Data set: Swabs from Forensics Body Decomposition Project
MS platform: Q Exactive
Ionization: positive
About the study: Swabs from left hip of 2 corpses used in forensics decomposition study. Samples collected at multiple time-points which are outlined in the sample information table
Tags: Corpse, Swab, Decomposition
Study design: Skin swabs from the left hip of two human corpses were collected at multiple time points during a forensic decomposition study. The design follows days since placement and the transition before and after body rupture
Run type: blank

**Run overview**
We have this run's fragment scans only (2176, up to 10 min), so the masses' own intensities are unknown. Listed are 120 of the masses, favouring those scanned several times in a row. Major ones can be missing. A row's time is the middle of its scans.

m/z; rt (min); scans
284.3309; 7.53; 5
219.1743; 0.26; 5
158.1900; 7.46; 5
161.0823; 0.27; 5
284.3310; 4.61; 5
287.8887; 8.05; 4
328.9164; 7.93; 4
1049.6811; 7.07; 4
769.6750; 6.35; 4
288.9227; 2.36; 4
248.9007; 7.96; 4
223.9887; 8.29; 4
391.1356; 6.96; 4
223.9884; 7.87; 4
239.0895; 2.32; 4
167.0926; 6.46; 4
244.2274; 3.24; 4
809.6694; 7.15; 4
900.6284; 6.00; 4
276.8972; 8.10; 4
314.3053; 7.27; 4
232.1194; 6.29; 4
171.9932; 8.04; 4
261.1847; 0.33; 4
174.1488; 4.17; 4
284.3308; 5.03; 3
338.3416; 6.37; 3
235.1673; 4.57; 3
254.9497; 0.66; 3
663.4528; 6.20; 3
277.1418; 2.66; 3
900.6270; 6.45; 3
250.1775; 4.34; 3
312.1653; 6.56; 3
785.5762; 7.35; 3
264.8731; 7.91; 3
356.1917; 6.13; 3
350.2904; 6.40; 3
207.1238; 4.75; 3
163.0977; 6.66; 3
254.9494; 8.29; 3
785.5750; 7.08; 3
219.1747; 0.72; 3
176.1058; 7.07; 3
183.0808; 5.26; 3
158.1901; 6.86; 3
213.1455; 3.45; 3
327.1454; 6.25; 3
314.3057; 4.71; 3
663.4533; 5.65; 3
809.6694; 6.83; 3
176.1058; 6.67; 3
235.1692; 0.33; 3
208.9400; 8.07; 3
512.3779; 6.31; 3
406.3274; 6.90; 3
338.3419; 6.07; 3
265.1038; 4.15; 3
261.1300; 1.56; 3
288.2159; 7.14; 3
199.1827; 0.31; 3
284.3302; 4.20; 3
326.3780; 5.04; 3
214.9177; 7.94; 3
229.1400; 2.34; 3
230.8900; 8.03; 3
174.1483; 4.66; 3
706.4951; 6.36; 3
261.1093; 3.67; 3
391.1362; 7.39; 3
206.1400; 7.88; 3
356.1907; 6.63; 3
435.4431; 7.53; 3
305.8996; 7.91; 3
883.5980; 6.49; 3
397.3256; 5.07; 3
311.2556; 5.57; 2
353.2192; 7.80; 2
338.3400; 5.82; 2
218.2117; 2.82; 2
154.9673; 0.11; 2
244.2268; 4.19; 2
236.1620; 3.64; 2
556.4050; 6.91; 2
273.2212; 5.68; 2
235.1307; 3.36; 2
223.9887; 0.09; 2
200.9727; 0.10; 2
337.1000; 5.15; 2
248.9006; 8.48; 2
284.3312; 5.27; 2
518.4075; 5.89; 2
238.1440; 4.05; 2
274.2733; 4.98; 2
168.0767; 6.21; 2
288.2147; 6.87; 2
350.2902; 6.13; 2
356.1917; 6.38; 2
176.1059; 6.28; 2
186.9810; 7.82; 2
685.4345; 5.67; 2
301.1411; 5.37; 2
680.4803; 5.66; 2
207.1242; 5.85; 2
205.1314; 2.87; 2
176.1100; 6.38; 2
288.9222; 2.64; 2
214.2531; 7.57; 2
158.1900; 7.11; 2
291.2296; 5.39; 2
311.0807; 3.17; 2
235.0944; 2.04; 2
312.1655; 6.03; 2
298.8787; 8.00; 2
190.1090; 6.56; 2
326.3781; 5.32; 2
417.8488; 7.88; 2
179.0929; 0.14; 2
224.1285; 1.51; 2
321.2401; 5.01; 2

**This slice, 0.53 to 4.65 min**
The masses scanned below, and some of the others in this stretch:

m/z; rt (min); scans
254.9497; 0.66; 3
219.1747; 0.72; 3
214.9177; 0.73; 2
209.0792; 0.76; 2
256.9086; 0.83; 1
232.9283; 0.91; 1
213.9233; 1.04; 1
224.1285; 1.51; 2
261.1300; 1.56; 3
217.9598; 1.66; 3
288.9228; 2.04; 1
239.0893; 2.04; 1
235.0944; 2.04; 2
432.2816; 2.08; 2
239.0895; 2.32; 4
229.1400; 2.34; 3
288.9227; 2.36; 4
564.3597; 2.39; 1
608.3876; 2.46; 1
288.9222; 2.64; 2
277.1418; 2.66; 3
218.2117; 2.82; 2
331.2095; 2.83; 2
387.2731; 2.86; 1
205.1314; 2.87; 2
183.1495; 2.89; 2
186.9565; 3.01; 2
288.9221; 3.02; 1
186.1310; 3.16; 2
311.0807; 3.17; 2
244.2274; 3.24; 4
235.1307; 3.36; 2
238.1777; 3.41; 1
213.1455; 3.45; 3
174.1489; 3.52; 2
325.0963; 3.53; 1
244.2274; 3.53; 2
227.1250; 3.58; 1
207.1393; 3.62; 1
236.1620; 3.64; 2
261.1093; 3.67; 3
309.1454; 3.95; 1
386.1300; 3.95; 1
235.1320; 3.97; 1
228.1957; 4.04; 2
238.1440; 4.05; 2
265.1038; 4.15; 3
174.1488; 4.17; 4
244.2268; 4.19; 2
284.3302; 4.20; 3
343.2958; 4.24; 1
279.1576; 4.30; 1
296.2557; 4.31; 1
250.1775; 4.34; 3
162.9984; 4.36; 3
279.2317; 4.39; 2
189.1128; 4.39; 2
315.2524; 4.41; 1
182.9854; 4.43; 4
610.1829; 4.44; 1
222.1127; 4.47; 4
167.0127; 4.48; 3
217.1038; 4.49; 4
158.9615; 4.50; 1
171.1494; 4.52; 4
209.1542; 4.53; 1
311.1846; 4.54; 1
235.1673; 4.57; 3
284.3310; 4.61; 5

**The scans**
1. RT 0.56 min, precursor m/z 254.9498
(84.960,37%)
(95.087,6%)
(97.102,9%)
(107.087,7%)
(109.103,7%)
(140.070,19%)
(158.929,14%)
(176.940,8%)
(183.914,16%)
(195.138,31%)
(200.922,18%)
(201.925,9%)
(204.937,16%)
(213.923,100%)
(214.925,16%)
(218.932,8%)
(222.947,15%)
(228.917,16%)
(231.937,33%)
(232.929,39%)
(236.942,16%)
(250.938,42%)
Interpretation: Probably not a sample metabolite as such: iron adduct ion, FeC4H9NO6S+. Estimated probability 0.88.

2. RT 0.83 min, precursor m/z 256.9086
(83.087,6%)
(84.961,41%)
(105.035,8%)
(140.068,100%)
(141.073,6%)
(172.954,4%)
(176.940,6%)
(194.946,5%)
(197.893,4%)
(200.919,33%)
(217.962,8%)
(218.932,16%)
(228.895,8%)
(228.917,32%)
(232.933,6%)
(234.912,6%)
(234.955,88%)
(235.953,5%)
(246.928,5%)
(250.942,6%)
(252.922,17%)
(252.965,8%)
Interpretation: Likely inorganic or metal-containing ion. Estimated probability 0.80.

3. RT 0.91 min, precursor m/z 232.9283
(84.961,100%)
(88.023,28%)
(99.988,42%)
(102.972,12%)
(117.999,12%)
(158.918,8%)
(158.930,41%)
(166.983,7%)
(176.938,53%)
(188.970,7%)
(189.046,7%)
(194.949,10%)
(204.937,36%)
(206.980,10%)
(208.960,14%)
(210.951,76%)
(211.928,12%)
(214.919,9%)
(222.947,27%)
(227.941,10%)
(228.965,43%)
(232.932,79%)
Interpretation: Likely inorganic or metal-containing ion. Estimated probability 0.80.

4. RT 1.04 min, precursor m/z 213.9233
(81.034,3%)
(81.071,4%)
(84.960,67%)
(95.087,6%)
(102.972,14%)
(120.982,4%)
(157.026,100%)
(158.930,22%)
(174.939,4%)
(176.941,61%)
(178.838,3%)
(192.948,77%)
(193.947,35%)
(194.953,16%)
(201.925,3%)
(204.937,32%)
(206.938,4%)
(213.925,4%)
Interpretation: Likely inorganic or metal-containing ion. Estimated probability 0.80.

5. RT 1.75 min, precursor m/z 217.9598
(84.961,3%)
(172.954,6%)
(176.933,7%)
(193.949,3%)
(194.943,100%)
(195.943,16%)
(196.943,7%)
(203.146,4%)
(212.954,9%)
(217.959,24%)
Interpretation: Likely inorganic or metal-containing ion. Estimated probability 0.80.

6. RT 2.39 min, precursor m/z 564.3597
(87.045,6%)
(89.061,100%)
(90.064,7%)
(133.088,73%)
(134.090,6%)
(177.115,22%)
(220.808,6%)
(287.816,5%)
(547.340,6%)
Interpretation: Ion formula probably C24H54NO13+. This ion alone may not settle the call. Much of the strong signal is not assigned to this ion.

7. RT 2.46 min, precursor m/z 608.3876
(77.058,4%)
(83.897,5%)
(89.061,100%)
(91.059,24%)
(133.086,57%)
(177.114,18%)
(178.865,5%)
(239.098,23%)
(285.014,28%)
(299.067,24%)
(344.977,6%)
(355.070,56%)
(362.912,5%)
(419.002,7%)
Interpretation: Composition C26H58NO14+; not identified further. This scan alone may not settle the call.

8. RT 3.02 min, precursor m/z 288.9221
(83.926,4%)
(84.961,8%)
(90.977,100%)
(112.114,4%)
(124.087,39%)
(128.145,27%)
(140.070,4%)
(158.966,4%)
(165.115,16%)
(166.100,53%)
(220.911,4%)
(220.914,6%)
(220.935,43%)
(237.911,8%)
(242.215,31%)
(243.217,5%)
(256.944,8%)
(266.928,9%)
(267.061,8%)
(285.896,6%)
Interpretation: Likely inorganic or metal-containing ion. Estimated probability 0.80.

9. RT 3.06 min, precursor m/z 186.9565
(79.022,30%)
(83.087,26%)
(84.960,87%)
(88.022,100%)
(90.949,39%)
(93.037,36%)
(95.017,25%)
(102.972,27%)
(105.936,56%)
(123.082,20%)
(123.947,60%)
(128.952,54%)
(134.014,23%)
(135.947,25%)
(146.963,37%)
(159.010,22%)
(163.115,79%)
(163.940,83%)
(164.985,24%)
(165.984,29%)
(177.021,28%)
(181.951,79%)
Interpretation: Likely inorganic or metal-containing ion. This scan alone may not settle the call. Estimated probability 0.78.

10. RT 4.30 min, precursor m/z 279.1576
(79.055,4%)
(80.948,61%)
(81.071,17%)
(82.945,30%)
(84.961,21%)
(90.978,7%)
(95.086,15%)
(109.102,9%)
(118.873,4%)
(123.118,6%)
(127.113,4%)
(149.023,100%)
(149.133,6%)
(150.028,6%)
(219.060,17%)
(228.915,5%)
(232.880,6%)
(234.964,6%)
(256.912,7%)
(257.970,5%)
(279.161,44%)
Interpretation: By mass alone: 149.133 C11H17+, 95.086 C7H11+.

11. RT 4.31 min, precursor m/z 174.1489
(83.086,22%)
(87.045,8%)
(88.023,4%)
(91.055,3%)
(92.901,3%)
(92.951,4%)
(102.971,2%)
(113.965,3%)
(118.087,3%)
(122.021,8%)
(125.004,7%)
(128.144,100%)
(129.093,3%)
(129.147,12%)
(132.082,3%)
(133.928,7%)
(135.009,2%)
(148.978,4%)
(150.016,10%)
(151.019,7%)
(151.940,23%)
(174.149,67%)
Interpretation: Ion C9H20NO2+, likely [M+H]+ of C9H19NO2; structure open. Estimated probability 0.98. Class: Carboxylic acids and derivatives.
Peaks: 83.086 C6H11+ (C3H9NO2 lost); 128.144 C8H18N+ (CH2O2 lost); 174.149 C9H20NO2+ (precursor)

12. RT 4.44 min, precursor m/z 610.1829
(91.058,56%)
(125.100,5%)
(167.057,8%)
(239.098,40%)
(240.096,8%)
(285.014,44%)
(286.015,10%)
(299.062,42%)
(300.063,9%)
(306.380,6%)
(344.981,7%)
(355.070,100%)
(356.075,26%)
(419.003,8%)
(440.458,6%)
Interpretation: Likely siloxane background ion. Estimated probability 0.95.

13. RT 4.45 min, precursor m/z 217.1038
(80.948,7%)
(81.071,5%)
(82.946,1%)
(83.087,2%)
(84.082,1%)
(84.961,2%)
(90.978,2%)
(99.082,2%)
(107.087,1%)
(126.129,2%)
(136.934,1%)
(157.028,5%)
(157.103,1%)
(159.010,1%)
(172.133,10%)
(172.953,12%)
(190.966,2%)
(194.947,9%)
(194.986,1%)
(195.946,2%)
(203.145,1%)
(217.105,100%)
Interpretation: By mass alone: 107.087 C8H11+.

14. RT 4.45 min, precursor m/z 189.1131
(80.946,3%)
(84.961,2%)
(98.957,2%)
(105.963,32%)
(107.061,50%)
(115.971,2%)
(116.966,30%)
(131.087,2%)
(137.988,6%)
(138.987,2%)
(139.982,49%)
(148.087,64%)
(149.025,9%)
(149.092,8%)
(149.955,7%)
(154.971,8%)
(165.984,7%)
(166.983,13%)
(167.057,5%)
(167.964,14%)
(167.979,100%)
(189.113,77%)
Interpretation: Ion formula probably C9H17O4+. The call may need more than this one scan. Much of the strong signal is not assigned to this ion.

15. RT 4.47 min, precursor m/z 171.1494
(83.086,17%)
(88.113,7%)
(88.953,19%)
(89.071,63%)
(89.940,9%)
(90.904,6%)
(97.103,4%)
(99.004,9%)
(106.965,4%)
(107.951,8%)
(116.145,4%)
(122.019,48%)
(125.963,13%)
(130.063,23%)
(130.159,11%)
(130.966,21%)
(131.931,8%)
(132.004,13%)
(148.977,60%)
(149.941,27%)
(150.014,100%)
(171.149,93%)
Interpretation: Ion formula probably C9H19N2O+. The call may need more than this one scan. Much of the strong signal is not assigned to this ion.

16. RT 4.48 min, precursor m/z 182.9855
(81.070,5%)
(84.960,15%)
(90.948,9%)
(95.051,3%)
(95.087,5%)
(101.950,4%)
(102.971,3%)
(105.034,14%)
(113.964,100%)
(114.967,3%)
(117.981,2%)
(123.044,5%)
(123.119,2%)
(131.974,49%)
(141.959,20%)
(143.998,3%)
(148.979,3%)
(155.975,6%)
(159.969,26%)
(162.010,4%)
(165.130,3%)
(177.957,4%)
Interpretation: Likely inorganic or metal-containing ion. Estimated probability 0.80.

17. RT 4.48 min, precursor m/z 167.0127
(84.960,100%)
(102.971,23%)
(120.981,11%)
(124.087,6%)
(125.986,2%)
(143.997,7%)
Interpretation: Likely inorganic or metal-containing ion. Estimated probability 0.80.

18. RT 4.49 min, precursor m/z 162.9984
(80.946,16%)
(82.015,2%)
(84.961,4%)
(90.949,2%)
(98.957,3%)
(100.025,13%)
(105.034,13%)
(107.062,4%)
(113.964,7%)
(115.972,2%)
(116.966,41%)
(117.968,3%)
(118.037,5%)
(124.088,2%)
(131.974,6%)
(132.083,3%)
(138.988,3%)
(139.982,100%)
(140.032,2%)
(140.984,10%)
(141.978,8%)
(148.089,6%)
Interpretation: Likely inorganic or metal-containing ion. Estimated probability 0.80.

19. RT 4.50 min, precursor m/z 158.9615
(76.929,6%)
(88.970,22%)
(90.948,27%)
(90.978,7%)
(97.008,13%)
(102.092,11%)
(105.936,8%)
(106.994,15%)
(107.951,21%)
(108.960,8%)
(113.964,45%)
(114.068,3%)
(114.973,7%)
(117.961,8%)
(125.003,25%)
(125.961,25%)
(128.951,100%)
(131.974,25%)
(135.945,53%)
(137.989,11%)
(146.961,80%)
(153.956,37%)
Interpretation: Likely salt cluster ion. Estimated probability 0.80.

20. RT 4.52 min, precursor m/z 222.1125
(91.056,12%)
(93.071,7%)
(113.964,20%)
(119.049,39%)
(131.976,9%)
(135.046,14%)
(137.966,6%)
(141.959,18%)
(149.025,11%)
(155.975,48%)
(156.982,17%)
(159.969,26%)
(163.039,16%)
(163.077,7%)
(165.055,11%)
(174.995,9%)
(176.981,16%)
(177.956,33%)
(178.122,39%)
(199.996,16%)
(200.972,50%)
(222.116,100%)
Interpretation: Mass differences fit CO2 to 178.122, C3H9N to 163.039, C5H7NO3 to 93.071.

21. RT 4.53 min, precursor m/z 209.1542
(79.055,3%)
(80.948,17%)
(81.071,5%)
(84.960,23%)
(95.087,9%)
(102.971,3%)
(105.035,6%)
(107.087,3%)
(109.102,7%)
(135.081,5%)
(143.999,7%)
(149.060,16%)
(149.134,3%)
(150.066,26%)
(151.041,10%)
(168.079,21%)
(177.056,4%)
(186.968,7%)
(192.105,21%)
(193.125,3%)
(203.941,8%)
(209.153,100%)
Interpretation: Ion formula probably C13H21O2+. The call may need more than this one scan. Much of the strong signal is not assigned to this ion.

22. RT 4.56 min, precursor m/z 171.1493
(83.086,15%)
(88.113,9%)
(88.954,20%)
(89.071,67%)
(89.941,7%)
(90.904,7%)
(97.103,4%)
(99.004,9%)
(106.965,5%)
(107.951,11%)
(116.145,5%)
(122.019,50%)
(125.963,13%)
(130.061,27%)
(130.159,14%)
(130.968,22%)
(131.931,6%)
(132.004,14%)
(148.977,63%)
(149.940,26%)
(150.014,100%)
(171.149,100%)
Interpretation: Ion formula probably C9H19N2O+. The call may need more than this one scan. Much of the strong signal is not assigned to this ion.

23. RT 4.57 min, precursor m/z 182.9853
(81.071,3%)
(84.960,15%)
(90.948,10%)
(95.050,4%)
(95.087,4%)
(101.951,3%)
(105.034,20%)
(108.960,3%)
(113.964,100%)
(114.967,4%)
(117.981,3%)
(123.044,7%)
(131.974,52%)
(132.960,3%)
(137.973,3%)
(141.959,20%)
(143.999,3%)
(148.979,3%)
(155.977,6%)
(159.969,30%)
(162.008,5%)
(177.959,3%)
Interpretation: Likely inorganic or metal-containing ion. Estimated probability 0.80.

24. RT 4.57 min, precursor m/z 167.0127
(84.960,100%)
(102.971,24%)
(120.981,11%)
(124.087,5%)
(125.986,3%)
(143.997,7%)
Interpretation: Likely inorganic or metal-containing ion. Estimated probability 0.80.

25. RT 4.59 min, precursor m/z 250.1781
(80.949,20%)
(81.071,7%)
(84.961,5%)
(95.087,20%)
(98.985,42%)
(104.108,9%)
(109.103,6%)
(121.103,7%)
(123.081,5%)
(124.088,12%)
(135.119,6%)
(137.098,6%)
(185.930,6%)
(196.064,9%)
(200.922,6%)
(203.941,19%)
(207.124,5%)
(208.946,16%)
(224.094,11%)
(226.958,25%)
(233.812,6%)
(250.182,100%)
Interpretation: By mass alone: 81.071 C6H9+.

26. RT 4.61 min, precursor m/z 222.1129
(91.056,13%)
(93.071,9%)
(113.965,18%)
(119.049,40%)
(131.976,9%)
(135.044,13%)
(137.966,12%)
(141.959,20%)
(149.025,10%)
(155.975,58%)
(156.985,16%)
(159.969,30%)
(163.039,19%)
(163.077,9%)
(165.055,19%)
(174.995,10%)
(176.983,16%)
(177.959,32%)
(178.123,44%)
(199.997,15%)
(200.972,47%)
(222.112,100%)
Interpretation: Composition C12H16NO3+; not identified further. Much of the strong signal is not assigned to this ion.

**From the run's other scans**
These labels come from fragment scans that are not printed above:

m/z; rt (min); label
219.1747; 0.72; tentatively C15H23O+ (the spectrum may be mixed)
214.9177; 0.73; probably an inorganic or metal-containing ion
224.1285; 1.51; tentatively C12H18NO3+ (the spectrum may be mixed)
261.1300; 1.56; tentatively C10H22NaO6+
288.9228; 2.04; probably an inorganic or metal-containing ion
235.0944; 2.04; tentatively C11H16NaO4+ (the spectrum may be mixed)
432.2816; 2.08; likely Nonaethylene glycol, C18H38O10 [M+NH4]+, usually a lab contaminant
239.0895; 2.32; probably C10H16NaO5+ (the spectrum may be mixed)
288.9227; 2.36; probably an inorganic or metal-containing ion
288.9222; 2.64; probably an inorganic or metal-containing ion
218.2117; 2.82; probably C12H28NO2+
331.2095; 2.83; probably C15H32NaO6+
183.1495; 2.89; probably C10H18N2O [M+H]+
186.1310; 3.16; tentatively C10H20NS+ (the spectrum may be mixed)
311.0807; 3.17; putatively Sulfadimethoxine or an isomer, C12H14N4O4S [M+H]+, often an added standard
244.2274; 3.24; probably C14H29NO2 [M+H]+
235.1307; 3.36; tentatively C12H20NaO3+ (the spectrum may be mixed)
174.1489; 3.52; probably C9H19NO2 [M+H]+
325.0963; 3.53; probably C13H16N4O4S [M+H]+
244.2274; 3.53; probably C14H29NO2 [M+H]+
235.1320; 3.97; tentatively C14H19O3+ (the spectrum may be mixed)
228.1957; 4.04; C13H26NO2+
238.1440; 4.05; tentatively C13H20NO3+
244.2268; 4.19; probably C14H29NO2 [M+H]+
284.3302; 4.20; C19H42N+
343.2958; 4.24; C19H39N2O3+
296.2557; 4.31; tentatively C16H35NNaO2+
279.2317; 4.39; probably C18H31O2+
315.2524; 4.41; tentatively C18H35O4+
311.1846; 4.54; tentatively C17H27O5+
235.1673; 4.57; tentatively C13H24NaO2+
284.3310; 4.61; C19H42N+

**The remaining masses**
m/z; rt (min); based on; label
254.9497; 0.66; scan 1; probably an iron adduct ion
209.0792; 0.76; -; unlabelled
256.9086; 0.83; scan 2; probably an inorganic or metal-containing ion
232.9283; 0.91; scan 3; probably an inorganic or metal-containing ion
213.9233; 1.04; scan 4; probably an inorganic or metal-containing ion
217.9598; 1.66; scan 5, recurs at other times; probably an inorganic or metal-containing ion (perhaps background, or a peak's tail)
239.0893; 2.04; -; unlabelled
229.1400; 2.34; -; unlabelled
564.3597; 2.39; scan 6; tentatively C24H54NO13+ (the spectrum may be mixed)
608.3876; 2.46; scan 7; probably C26H58NO14+
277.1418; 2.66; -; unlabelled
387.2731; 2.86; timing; probably [2M+Na]+ of the molecule that gives 183.1495 (C10H18N2O)
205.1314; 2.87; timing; probably [M+Na]+ of the molecule that gives 183.1495 (C10H18N2O)
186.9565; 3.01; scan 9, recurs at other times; probably an inorganic or metal-containing ion (perhaps background, or a peak's tail)
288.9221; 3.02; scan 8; probably an inorganic or metal-containing ion
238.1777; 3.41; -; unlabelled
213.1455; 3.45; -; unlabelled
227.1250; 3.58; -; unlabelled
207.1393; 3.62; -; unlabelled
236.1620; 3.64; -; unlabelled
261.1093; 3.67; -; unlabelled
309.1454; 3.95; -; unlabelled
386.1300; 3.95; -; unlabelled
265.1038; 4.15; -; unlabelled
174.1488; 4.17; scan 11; probably C9H19NO2 [M+H]+
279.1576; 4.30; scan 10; unlabelled
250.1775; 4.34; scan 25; unlabelled
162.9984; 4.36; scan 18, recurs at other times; probably an inorganic or metal-containing ion (perhaps background, or a peak's tail)
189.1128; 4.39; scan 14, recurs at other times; tentatively C9H17O4+ (the spectrum may be mixed) (perhaps background, or a peak's tail)
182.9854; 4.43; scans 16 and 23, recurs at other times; probably an inorganic or metal-containing ion (perhaps background, or a peak's tail)
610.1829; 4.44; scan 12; probably a siloxane background ion
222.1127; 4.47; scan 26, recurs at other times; probably C12H16NO3+ (the spectrum may be mixed) (perhaps background, or a peak's tail)
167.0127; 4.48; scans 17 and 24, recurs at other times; probably an inorganic or metal-containing ion (perhaps background, or a peak's tail)
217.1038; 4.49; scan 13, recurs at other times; unlabelled (perhaps background, or a peak's tail)
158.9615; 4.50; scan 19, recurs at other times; probably a salt cluster ion (perhaps background, or a peak's tail)
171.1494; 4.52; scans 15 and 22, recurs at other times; tentatively C9H19N2O+ (the spectrum may be mixed) (perhaps background, or a peak's tail)
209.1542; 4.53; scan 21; tentatively C13H21O2+ (the spectrum may be mixed)

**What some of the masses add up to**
- At 2.89 min, 3 masses probably come from one molecule, C10H18N2O: 183.1495 [M+H]+, 205.1314 [M+Na]+ and 387.2731 [2M+Na]+.